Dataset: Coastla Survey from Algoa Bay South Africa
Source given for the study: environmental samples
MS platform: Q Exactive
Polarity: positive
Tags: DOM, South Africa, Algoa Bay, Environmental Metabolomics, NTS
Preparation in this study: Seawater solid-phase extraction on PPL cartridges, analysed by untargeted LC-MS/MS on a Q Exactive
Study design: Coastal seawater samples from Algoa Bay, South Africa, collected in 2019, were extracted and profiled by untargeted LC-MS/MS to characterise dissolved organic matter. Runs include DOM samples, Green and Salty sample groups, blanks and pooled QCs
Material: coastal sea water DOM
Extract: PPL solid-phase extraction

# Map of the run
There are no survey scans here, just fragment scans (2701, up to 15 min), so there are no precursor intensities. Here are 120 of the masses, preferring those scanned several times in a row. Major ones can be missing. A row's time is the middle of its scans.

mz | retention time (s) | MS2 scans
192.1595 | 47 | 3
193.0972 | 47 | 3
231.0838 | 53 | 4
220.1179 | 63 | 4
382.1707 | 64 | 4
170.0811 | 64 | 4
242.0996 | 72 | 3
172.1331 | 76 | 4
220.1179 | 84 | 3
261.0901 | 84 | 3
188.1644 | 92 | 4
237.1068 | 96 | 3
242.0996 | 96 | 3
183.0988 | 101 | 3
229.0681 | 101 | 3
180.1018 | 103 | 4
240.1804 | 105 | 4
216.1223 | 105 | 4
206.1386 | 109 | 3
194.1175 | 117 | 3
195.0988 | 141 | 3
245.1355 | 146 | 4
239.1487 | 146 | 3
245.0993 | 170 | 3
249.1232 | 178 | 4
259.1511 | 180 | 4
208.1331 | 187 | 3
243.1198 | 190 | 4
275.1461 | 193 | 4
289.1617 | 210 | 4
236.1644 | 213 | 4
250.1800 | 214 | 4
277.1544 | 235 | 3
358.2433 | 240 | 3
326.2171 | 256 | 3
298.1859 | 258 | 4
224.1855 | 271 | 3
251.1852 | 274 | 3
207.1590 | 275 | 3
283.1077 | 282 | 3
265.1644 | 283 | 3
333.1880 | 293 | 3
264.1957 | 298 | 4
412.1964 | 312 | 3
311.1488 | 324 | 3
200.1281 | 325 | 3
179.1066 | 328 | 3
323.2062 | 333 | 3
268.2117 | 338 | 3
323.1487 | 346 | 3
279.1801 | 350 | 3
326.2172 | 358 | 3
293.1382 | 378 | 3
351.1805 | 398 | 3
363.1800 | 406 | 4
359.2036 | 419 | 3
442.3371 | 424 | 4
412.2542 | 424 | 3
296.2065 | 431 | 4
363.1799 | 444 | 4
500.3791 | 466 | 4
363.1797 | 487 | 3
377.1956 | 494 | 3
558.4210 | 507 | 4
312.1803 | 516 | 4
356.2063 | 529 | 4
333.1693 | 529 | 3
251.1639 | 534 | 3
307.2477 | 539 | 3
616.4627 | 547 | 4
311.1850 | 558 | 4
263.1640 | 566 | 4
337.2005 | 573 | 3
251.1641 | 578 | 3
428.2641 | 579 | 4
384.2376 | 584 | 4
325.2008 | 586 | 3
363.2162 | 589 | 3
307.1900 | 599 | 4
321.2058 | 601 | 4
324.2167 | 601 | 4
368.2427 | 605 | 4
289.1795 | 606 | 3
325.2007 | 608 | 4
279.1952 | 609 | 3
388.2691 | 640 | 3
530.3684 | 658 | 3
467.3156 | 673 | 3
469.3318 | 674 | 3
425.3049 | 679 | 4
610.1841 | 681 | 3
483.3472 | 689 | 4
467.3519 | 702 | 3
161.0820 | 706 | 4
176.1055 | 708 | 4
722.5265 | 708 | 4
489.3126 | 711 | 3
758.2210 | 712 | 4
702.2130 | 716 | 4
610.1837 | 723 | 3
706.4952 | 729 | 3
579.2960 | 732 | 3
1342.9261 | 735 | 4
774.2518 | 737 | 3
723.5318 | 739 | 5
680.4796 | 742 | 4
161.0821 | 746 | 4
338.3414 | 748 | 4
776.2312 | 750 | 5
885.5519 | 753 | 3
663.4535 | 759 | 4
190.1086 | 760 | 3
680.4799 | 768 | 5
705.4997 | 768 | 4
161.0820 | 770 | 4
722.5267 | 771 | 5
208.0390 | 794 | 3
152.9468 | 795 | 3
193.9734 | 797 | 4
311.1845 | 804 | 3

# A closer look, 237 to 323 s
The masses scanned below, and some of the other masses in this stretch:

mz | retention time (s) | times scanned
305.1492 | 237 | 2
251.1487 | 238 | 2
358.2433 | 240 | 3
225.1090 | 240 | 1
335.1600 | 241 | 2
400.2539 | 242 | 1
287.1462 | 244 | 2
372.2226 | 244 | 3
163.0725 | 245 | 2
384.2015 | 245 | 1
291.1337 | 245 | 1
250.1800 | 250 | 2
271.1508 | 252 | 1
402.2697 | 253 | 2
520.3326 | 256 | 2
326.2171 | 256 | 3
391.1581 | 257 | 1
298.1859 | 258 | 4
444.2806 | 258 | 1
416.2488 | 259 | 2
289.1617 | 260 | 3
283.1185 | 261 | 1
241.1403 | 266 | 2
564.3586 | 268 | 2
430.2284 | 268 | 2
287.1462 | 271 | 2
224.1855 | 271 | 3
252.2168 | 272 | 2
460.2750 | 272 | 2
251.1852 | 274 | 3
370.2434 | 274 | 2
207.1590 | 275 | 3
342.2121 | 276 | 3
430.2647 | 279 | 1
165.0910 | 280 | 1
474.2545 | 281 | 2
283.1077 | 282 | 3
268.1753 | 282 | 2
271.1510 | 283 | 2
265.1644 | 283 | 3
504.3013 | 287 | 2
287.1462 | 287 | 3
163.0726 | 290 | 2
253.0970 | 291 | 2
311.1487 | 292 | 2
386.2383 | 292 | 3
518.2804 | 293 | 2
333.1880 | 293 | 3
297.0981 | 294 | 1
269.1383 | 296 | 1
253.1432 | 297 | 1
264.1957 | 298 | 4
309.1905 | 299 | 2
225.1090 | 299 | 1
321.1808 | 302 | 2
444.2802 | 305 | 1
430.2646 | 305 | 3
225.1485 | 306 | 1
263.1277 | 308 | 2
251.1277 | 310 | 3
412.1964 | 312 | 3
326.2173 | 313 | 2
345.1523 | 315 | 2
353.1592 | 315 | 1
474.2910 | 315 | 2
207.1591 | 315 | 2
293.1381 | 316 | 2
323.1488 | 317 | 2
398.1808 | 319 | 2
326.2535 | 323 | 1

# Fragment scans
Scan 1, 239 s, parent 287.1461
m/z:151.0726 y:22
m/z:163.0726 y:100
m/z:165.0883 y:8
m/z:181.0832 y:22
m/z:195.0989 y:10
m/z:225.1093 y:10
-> Composition C12H24NaO6+; not identified further. This ion alone may not settle the call. Some main peaks are unassigned, so the spectrum may be mixed.

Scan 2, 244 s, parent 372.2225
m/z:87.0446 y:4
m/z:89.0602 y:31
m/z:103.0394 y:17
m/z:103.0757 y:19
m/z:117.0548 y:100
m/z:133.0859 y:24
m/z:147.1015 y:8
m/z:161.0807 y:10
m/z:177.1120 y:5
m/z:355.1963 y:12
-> Likely COC(=O)COCCOCCOCCOCCOCCOCCO (C15H30O9, [M+NH4]+). (p = 0.73). Likely class: Carboxylic acids and derivatives.
Peaks:
355.1963 C15H31O9+ (NH3 lost)
177.1120 C8H17O4+
161.0807 C7H13O4+
147.1015 C7H15O3+
117.0548 C5H9O3+
103.0757 C5H11O2+
103.0394 C4H7O3+
89.0602 C4H9O2+
87.0446 C4H7O2+
Possible structures for C15H30O9 [M+NH4]+ (probability):
COC(=O)COCCOCCOCCOCCOCCOCCO (0.73)
O=C(O)CCOCCOCCOCCOCCOCCOCCO (0.05)
other (0.22)

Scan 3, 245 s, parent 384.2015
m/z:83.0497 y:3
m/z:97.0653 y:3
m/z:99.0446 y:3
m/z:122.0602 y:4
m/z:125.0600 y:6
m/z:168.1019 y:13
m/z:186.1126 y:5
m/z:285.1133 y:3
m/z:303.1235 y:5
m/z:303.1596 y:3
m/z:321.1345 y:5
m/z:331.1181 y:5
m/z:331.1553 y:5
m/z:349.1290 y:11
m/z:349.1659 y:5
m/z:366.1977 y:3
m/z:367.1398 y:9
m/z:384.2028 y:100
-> Tentative composition C19H30NO7+. (p = 0.79).
Peaks:
384.2028 precursor
303.1596 C18H23O4+
303.1235 C17H19O5+
186.1126 C9H16NO3+
168.1019 C9H14NO2+
125.0600 C7H9O2+
99.0446 C5H7O2+
97.0653 C6H9O+
83.0497 C5H7O+

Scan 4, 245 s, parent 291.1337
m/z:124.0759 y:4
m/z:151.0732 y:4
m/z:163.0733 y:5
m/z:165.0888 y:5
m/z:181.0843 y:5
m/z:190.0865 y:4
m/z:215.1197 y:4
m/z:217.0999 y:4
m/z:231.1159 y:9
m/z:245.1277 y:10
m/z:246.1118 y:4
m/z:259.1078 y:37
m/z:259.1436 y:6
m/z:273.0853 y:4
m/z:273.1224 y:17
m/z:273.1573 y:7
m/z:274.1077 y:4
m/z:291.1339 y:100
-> C15H19N2O4+; most likely C15H18N2O4 as [M+H]+. No structure assigned.

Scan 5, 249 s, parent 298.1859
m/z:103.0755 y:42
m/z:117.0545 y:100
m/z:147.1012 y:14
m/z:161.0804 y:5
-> C12H28NO7+; most likely C12H24O7 as [M+NH4]+. No structure assigned. (p = 1.00). Likely class: Carboxylic acids and derivatives.
Peaks:
161.0804 C7H13O4+
147.1012 C7H15O3+
117.0545 C5H9O3+
103.0755 C5H11O2+
Possible structures for C12H24O7 [M+NH4]+ (probability):
COCCOCCOCCOCCOCC(=O)OC (0.43)
COCCOCCOCCOCCOC(=O)COC (0.25)
other (0.32)

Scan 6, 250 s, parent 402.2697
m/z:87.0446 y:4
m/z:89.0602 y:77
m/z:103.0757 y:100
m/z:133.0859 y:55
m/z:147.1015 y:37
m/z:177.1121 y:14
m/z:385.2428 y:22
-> Likely COCCOCCOCCOCCOCCOCCOCCOCCO (C17H36O9, [M+NH4]+). (p = 0.77). Likely class: Organooxygen compounds.
Peaks:
385.2428 C17H37O9+ (NH3 lost)
177.1121 C8H17O4+
147.1015 C7H15O3+
103.0757 C5H11O2+
89.0602 C4H9O2+
87.0446 C4H7O2+
Possible structures for C17H36O9 [M+NH4]+ (probability):
COCCOCCOCCOCCOCCOCCOCCOCCO (0.77)
other (0.23)

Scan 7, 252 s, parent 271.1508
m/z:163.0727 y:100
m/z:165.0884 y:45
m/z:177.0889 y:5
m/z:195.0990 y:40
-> Tentative composition C10H19N6O3+. This ion alone may not settle the call.

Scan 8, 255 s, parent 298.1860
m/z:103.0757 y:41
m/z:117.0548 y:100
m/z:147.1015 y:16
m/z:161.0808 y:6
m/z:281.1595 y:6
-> C12H28NO7+; most likely C12H24O7 as [M+NH4]+. No structure assigned. (p = 1.00). Likely class: Carboxylic acids and derivatives.
Peaks:
281.1595 C12H25O7+ (NH3 lost)
161.0808 C7H13O4+
147.1015 C7H15O3+
117.0548 C5H9O3+
103.0757 C5H11O2+
Possible structures for C12H24O7 [M+NH4]+ (probability):
COCCOCCOCCOCCOCC(=O)OC (0.43)
COCCOCCOCCOCCOC(=O)COC (0.25)
other (0.32)

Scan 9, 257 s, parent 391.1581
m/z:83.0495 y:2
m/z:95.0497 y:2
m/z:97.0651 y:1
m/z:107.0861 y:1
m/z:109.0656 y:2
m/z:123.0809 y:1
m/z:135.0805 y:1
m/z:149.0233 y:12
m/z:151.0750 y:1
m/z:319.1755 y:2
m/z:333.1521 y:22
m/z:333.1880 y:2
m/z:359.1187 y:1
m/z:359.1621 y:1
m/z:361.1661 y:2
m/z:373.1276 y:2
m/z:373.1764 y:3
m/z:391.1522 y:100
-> By mass alone: 135.0805 C9H11O+, 123.0809 C8H11O+, 97.0651 C6H9O+, 83.0495 C5H7O+. Candidate ion formulas, none certain: C15H28NaO10+, score 0.08. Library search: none.

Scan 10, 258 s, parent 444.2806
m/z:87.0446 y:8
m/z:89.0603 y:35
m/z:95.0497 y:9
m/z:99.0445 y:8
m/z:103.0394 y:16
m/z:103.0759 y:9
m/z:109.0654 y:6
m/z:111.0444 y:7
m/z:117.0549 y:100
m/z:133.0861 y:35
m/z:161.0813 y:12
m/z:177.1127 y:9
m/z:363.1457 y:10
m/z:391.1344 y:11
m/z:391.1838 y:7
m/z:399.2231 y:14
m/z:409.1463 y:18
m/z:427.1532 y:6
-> C19H42NO10+; most likely C19H38O10 as [M+NH4]+. No structure assigned. (p = 0.89). Likely class: Carboxylic acids and derivatives. This scan alone may not settle the call.
Peaks:
399.2231 C17H35O10+ (C2H7N lost)
177.1127 C8H17O4+
161.0813 C7H13O4+
117.0549 C5H9O3+
111.0444 C6H7O2+
109.0654 C7H9O+
103.0759 C5H11O2+
103.0394 C4H7O3+
99.0445 C5H7O2+
95.0497 C6H7O+
89.0603 C4H9O2+
87.0446 C4H7O2+
Possible structures for C19H38O10 [M+NH4]+ (probability):
CCOC(=O)CCOCCOCCOCCOCCOCCOCCOCCO (0.29)
CCOCCOCCOCCOCCOCCOCCOCCOCC(=O)OC (0.18)
other (0.53)

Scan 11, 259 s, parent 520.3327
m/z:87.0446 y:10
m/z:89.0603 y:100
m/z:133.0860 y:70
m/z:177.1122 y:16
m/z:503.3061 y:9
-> undecaethylene glycol, C22H46O12, [M+NH4]+, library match (level 2). SMILES OCCOCCOCCOCCOCCOCCOCCOCCOCCOCCOCCO.
Peaks:
503.3061 C22H47O12+ (NH3 lost)
177.1122 C8H17O4+
89.0603 C4H9O2+
87.0446 C4H7O2+

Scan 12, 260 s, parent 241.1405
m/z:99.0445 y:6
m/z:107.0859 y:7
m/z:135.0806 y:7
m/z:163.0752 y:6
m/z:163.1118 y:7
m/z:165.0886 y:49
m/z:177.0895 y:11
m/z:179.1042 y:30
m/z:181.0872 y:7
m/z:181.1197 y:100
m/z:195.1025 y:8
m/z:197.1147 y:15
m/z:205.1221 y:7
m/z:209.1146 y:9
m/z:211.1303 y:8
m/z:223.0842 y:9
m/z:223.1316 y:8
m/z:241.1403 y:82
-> Formula only (level 4): C9H16N6O2, [M+H]+.
Peaks:
241.1403 precursor
211.1303 C8H15N6O+ (CH2O lost)
209.1146 C8H13N6O+ (CH4O lost)
197.1147 C7H13N6O+ (C2H4O lost)
181.1197 C7H13N6+ (C2H4O2 lost)
179.1042 C7H11N6+ (C2H6O2 lost)
165.0886 C6H9N6+ (C3H8O2 lost)
99.0445 C5H7O2+

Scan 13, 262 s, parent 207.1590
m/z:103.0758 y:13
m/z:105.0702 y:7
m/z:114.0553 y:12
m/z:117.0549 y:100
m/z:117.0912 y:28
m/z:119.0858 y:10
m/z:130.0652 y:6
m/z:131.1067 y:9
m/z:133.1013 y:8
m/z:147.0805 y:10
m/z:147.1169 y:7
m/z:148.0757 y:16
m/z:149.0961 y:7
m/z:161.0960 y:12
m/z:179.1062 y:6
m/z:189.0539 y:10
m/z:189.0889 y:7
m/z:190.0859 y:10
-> Tentative composition C10H23O4+. Some main peaks are unassigned, so the spectrum may be mixed.

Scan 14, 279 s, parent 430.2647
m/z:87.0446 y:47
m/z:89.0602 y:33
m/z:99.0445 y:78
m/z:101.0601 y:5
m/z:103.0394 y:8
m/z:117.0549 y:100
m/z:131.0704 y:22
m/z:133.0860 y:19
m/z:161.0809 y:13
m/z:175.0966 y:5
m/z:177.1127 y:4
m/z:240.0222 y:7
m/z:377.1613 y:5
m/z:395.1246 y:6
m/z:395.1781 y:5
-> C18H40NO10+; most likely C18H36O10 as [M+NH4]+. No structure assigned. (p = 0.97).
Peaks:
177.1127 C8H17O4+
175.0966 C8H15O4+
161.0809 C7H13O4+
131.0704 C6H11O3+
117.0549 C5H9O3+
103.0394 C4H7O3+
101.0601 C5H9O2+
99.0445 C5H7O2+
89.0602 C4H9O2+
87.0446 C4H7O2+
Possible structures for C18H36O10 [M+NH4]+ (probability):
COC(=O)CCOCCOCCOCCOCCOCCOCCOCCO (0.11)
COCCOCCOCCOCCOCCOCCOCCOCCC(=O)O (0.05)
COCCOCCOCCOCCOCCOCCOCCOCC(=O)OC (0.03)
other (0.81)

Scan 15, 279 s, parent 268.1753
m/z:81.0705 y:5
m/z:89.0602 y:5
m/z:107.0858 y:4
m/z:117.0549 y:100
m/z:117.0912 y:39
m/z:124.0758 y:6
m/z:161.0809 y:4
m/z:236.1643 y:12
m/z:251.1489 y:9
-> Composition C11H26NO6+; not identified further. (p = 1.00). Likely class: Carboxylic acids and derivatives.
Peaks:
251.1489 C11H23O6+ (NH3 lost)
117.0912 C6H13O2+
117.0549 C5H9O3+
107.0858 C8H11+
89.0602 C4H9O2+
81.0705 C6H9+

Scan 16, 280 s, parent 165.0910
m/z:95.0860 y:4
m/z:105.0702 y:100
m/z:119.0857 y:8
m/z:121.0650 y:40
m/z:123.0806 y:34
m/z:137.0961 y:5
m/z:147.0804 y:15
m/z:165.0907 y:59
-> Composition C10H13O2+; not identified further. (p = 1.00).
Peaks:
165.0907 precursor
147.0804 C10H11O+ (H2O lost)
137.0961 C9H13O+ (CO lost)
123.0806 C8H11O+ (C2H2O lost)
121.0650 C8H9O+ (C2H4O lost)
119.0857 C9H11+ (CH2O2 lost)
105.0702 C8H9+ (C2H4O2 lost)
95.0860 C7H11+ (C3H2O2 lost)

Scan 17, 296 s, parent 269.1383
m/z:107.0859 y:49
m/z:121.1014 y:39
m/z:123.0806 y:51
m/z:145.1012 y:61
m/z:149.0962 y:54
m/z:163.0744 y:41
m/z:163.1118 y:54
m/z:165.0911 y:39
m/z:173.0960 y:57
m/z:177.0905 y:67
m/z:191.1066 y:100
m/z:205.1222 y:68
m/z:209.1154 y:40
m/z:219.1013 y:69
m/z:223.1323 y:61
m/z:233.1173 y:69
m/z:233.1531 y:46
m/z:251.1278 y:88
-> Precursor loses H2O to 251.1278, 2 H2O to 233.1173, CH2O2 to 223.1323, CH2O2 + H2O to 205.1222. By mass alone: 165.0911 C10H13O2+, 163.1118 C11H15O+, 149.0962 C10H13O+, 145.1012 C11H13+, 123.0806 C8H11O+, 107.0859 C8H11+. No confident formula. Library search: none.

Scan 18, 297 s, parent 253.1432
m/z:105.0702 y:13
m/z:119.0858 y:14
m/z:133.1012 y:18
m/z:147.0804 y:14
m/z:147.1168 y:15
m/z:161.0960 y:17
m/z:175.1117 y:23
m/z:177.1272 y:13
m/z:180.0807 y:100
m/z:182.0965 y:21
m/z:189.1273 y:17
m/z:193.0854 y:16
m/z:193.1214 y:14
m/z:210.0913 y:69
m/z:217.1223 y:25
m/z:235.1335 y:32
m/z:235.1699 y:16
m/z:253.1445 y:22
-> C14H21O4+; most likely C14H20O4 as [M+H]+. No structure assigned. (p = 0.84).
Peaks:
253.1445 precursor
235.1335 C14H19O3+ (H2O lost)
217.1223 C14H17O2+ (2 H2O lost)
193.1214 C12H17O2+ (C2H4O2 lost)
193.0854 C11H13O3+ (C3H8O lost)
189.1273 C13H17O+ (CH2O2 + H2O lost)
177.1272 C12H17O+ (C2H4O3 lost)
175.1117 C12H15O+ (C2H6O3 lost)
161.0960 C11H13O+ (C3H8O3 lost)
147.1168 C11H15+
147.0804 C10H11O+
119.0858 C9H11+
105.0702 C8H9+
Possible structures for C14H20O4 [M+H]+ (probability):
CC1CCC2CC(=O)OC3OC4(C)CCC1C23O4 (0.07)
CC1CCC2CC(=O)OC2C2(C)C(=O)CCC12O (0.03)
other (0.90)

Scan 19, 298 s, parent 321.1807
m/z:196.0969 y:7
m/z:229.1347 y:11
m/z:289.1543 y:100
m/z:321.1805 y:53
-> Tentative composition C17H25N2O4+. (p = 0.53).
Peaks:
321.1805 precursor
289.1543 C16H21N2O3+ (CH4O lost)
196.0969 C10H14NO3+

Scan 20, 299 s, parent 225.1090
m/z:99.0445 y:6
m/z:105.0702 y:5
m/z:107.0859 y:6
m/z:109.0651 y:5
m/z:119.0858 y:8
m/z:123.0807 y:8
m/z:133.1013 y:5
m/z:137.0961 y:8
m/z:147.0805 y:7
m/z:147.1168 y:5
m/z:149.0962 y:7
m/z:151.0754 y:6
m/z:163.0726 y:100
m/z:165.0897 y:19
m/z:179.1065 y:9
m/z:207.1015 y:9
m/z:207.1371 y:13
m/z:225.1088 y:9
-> Tentative composition C10H18NaO4+. The call may need more than this one scan. (p = 0.67).
Peaks:
225.1088 precursor
163.0726 C8H12NaO2+ (C2H6O2 lost)
151.0754 C9H11O2+
149.0962 C10H13O+
147.0805 C10H11O+
137.0961 C9H13O+
123.0807 C8H11O+
119.0858 C9H11+
109.0651 C7H9O+
107.0859 C8H11+
105.0702 C8H9+
99.0445 C5H7O2+

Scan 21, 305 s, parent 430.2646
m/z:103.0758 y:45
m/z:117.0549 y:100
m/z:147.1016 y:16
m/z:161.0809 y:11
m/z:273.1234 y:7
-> [M+NH4]+ of C18H36O10; best candidate, uncertain: COCCOCCOCCOCCOCCOCCOCCOCC(=O)OC. (p = 0.68). Likely class: Carboxylic acids and derivatives.
Peaks:
161.0809 C7H13O4+
147.1016 C7H15O3+
117.0549 C5H9O3+
103.0758 C5H11O2+
Possible structures for C18H36O10 [M+NH4]+ (probability):
COCCOCCOCCOCCOCCOCCOCCOCC(=O)OC (0.68)
COCCOCCOCCOCCOCCOCCOCCOCCC(=O)O (0.05)
other (0.27)

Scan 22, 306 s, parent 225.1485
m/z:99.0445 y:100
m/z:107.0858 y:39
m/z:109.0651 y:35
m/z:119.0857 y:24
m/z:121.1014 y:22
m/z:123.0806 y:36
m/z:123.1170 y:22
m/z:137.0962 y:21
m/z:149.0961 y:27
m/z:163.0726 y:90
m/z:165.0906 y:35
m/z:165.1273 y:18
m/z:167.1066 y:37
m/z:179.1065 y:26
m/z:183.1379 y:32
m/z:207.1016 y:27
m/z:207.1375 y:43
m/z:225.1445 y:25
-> C13H21O3+; most likely C13H20O3 as [M+H]+. No structure assigned. (p = 0.82).
Peaks:
207.1375 C13H19O2+ (H2O lost)
183.1379 C11H19O2+ (C2H2O lost)
179.1065 C11H15O2+ (C2H6O lost)
167.1066 C10H15O2+ (C3H6O lost)
165.1273 C11H17O+ (C2H4O2 lost)
165.0906 C10H13O2+ (C3H8O lost)
149.0961 C10H13O+ (C3H8O2 lost)
137.0962 C9H13O+ (C4H8O2 lost)
123.1170 C9H15+
123.0806 C8H11O+
119.0857 C9H11+
109.0651 C7H9O+
107.0858 C8H11+
99.0445 C5H7O2+

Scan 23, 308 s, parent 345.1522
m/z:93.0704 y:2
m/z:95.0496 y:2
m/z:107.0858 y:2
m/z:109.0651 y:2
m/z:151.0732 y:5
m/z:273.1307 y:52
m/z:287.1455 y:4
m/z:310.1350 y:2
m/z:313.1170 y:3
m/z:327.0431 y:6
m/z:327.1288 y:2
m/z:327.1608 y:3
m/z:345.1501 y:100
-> Tentative composition C14H26NaO8+. (p = 0.53).
Peaks:
345.1501 precursor
273.1307 C11H22NaO6+ (C3H4O2 lost)
151.0732 C7H12NaO2+
109.0651 C7H9O+
107.0858 C8H11+
95.0496 C6H7O+
93.0704 C7H9+

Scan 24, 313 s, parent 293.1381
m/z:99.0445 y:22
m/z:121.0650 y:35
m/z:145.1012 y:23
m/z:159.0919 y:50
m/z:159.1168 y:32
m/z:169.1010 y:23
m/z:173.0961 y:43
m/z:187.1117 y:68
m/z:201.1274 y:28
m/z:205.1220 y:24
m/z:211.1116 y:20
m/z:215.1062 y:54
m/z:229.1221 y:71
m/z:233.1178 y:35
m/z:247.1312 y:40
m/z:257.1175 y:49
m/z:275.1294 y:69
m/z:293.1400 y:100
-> Composition C16H21O5+; not identified further. (p = 1.00).
Peaks:
293.1400 precursor
257.1175 C16H17O3+ (2 H2O lost)
233.1178 C14H17O3+ (C2H4O2 lost)
229.1221 C15H17O2+ (CH2O2 + H2O lost)
215.1062 C14H15O2+ (C2H6O3 lost)
211.1116 C15H15O+
205.1220 C13H17O2+ (C3H4O3 lost)
201.1274 C14H17O+ (C2H4O4 lost)
187.1117 C13H15O+
173.0961 C12H13O+
169.1010 C13H13+
159.1168 C12H15+
145.1012 C11H13+
121.0650 C8H9O+
99.0445 C5H7O2+

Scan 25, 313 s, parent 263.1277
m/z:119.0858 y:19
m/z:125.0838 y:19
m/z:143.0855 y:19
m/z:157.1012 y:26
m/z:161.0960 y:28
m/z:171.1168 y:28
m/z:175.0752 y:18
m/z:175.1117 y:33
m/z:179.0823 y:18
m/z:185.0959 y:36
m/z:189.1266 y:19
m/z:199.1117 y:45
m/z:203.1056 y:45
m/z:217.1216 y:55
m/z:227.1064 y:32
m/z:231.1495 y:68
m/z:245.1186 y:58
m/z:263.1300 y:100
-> Composition C15H19O4+; not identified further. (p = 1.00).
Peaks:
263.1300 precursor
227.1064 C15H15O2+ (2 H2O lost)
217.1216 C14H17O2+ (CH2O2 lost)
199.1117 C14H15O+ (CH2O2 + H2O lost)
189.1266 C13H17O+ (C2H2O3 lost)
185.0959 C13H13O+ (C2H6O3 lost)
175.1117 C12H15O+ (C3H4O3 lost)
175.0752 C11H11O2+ (C4H8O2 lost)
171.1168 C13H15+ (C2H4O4 lost)
161.0960 C11H13O+
157.1012 C12H13+
143.0855 C11H11+
119.0858 C9H11+

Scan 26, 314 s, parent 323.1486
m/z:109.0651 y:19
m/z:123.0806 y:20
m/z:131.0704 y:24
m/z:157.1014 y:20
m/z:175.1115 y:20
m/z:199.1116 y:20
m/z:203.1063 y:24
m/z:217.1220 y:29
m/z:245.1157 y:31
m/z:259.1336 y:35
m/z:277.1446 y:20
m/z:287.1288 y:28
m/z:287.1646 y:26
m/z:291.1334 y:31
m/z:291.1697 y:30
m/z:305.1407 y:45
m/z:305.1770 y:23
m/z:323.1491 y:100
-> C17H23O6+; most likely C17H22O6 as [M+H]+. No structure assigned. (p = 0.86).
Peaks:
323.1491 precursor
287.1288 C17H19O4+ (2 H2O lost)
259.1336 C16H19O3+ (CH2O2 + H2O lost)
217.1220 C14H17O2+
203.1063 C13H15O2+
199.1116 C14H15O+
175.1115 C12H15O+
157.1014 C12H13+
131.0704 C6H11O3+
123.0806 C8H11O+
109.0651 C7H9O+

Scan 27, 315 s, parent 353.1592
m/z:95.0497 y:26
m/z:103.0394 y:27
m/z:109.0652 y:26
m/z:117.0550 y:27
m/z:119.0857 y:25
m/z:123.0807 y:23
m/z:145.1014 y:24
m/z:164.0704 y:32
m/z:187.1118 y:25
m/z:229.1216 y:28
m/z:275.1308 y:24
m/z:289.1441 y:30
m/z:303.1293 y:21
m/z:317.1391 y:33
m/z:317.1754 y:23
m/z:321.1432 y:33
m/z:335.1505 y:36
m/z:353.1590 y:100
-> C18H25O7+; most likely C18H24O7 as [M+H]+. No structure assigned. (p = 0.92).
Peaks:
353.1590 precursor
317.1391 C18H21O5+ (2 H2O lost)
289.1441 C17H21O4+ (CH2O2 + H2O lost)
229.1216 C15H17O2+
187.1118 C13H15O+
145.1014 C11H13+
123.0807 C8H11O+
119.0857 C9H11+
117.0550 C5H9O3+
109.0652 C7H9O+
103.0394 C4H7O3+
95.0497 C6H7O+
Possible structures for C18H24O7 [M+H]+ (probability):
C=C(C)C1C2OC(=O)C1C1(O)C3OC3C3(CCC(C)(O)O3)C1(C)C2O (0.26)
CC1C(=O)OC2CC34C5CC(C(C)(C)C)C3C(O)OC4(C(=O)O5)C21O (0.08)
CC1C2OC3=C(C(=O)OC3(C)O)C(=O)C1(C)C1CCCCC1(O)C2O (0.06)
CC(O)C1OC(=O)CC2C1CC1OC(=O)C3(C)C(O)C4OC4C2(C)C13 (in silico) (0.03)
other (0.57)

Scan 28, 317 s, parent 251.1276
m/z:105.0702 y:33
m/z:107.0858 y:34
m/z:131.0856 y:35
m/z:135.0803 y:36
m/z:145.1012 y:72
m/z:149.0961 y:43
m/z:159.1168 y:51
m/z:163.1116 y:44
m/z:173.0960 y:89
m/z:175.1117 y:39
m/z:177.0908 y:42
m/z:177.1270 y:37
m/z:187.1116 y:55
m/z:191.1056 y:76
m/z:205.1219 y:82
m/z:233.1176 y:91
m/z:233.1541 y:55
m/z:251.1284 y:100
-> Composition C14H19O4+; not identified further. (p = 1.00).
Peaks:
251.1284 precursor
233.1176 C14H17O3+ (H2O lost)
205.1219 C13H17O2+ (CH2O2 lost)
187.1116 C13H15O+ (CH2O2 + H2O lost)
177.1270 C12H17O+ (C2H2O3 lost)
177.0908 C11H13O2+ (C3H6O2 lost)
175.1117 C12H15O+ (C2H4O3 lost)
173.0960 C12H13O+ (C2H6O3 lost)
163.1116 C11H15O+ (C3H4O3 lost)
159.1168 C12H15+ (C2H4O4 lost)
149.0961 C10H13O+
145.1012 C11H13+
135.0803 C9H11O+
131.0856 C10H11+
107.0858 C8H11+
105.0702 C8H9+

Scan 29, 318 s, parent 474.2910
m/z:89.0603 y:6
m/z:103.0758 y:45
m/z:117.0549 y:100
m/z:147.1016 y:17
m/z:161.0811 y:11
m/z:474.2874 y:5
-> [M+NH4]+ of C20H40O11; best candidate, uncertain: COCCOCCOCCOCCOCCOCCOCCOCCOCC(=O)OC. (p = 0.65). Likely class: Carboxylic acids and derivatives.
Peaks:
474.2874 precursor
161.0811 C7H13O4+
147.1016 C7H15O3+
117.0549 C5H9O3+
103.0758 C5H11O2+
89.0603 C4H9O2+
Possible structures for C20H40O11 [M+NH4]+ (probability):
COCCOCCOCCOCCOCCOCCOCCOCCOCC(=O)OC (0.65)
COCCOCCOCCOCCOCCOCCOCCOCCOCCC(=O)O (0.05)
other (0.30)

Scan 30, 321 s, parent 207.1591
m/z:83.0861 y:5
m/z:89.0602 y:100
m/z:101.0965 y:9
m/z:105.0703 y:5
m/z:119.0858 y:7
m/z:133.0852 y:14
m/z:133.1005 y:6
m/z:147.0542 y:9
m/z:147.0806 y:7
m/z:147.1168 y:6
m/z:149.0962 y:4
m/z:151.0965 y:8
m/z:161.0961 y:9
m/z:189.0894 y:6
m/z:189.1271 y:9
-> [M+H]+ of C10H22O4; probably Triethylene glycol monobutyl ether, CCCCOCCOCCOCCO or a near isomer. (p = 0.73).
Peaks:
151.0965 C6H15O4+ (C4H8 lost)
119.0858 C9H11+
105.0703 C8H9+
101.0965 C6H13O+
89.0602 C4H9O2+
83.0861 C6H11+
Possible structures for C10H22O4 [M+H]+ (probability):
Triethylene glycol monobutyl ether, CCCCOCCOCCOCCO (0.27)
other (0.73)

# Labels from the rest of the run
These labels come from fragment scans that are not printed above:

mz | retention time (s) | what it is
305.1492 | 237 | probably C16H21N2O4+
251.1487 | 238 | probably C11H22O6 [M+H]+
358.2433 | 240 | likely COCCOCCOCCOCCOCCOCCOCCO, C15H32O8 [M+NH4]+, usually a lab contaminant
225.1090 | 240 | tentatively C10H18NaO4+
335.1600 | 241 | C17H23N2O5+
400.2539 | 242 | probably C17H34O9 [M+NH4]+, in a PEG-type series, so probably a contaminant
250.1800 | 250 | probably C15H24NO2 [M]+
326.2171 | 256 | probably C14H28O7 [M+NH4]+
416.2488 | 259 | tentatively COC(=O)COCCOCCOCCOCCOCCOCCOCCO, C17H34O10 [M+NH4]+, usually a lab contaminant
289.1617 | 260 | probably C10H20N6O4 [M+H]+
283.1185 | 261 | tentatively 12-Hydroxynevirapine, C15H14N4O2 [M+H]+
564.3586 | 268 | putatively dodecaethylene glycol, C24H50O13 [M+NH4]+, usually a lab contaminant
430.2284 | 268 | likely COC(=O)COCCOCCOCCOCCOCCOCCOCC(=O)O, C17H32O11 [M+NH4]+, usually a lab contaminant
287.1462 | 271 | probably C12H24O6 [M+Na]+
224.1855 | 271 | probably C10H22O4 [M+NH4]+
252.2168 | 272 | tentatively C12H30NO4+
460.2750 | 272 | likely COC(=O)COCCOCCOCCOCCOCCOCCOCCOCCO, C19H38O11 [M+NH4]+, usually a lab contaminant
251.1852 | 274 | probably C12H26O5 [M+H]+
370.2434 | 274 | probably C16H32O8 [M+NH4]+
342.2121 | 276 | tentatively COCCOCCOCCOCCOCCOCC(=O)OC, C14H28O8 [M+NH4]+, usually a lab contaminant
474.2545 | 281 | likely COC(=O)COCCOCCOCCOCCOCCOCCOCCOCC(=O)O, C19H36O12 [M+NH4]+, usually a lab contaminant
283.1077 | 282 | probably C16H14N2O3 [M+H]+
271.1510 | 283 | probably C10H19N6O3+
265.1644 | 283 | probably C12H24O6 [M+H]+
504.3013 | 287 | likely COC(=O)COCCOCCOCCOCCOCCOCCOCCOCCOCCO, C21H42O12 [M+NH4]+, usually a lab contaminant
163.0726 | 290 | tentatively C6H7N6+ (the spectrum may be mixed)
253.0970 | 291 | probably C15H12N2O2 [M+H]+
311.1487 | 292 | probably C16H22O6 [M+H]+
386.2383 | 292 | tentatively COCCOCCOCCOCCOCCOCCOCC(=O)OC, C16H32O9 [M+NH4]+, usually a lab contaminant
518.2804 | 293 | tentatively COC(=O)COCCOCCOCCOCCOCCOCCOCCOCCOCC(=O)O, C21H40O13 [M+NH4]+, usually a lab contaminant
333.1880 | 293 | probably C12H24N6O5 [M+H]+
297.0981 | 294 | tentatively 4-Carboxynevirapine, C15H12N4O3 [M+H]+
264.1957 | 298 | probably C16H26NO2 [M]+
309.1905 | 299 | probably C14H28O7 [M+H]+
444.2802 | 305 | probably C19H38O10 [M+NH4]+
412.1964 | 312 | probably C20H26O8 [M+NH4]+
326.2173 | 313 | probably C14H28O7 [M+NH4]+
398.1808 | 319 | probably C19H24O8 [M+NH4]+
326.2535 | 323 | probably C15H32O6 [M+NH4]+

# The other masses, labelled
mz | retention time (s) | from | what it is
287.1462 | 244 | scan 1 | probably C12H24NaO6+ (the spectrum may be mixed)
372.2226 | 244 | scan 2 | likely COC(=O)COCCOCCOCCOCCOCCOCCO, C15H30O9 [M+NH4]+, usually a lab contaminant
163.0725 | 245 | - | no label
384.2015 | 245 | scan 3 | tentatively C19H30NO7+
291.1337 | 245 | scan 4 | probably C15H18N2O4 [M+H]+
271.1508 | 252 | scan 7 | tentatively C10H19N6O3+
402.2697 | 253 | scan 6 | likely COCCOCCOCCOCCOCCOCCOCCOCCO, C17H36O9 [M+NH4]+, usually a lab contaminant
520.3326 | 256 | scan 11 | putatively undecaethylene glycol, C22H46O12 [M+NH4]+, usually a lab contaminant
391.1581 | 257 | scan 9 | no label
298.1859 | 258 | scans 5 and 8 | probably C12H24O7 [M+NH4]+, in a PEG-type series, so probably a contaminant
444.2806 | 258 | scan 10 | probably C19H38O10 [M+NH4]+, in a PEG-type series, so probably a contaminant
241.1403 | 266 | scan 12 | probably C9H16N6O2 [M+H]+
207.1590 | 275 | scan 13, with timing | probably [M+H]+ of the molecule that gives 224.1855 (C10H22O4)
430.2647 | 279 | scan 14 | probably C18H36O10 [M+NH4]+, in a PEG-type series, so probably a contaminant
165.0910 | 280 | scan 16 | C10H13O2+
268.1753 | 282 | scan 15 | C11H26NO6+, in a PEG-type series, so probably a contaminant
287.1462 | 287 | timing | probably [M+Na]+ of the molecule that gives 265.1644 (C12H24O6)
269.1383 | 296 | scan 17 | no label
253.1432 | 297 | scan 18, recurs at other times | probably C14H20O4 [M+H]+ (perhaps background, or a peak's tail)
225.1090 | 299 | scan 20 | tentatively C10H18NaO4+
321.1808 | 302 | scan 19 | tentatively C17H25N2O4+
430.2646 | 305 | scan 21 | tentatively COCCOCCOCCOCCOCCOCCOCCOCC(=O)OC, C18H36O10 [M+NH4]+, usually a lab contaminant
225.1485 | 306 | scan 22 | probably C13H20O3 [M+H]+
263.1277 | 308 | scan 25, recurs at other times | C15H19O4+ (perhaps background, or a peak's tail)
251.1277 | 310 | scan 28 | C14H19O4+
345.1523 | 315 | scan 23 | tentatively C14H26NaO8+
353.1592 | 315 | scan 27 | probably C18H24O7 [M+H]+
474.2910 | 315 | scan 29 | tentatively COCCOCCOCCOCCOCCOCCOCCOCCOCC(=O)OC, C20H40O11 [M+NH4]+, usually a lab contaminant
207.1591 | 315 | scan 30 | likely Triethylene glycol monobutyl ether or an isomer, C10H22O4 [M+H]+, usually a lab contaminant
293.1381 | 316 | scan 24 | C16H21O5+
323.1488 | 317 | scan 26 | probably C17H22O6 [M+H]+

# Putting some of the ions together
- At 271 s, 2 masses probably come from one molecule, C10H22O4: 224.1855 [M+NH4]+ and 207.1590 [M+H]+.
- At 283 s, 2 masses probably come from one molecule, C12H24O6: 265.1644 [M+H]+ and 287.1462 [M+Na]+.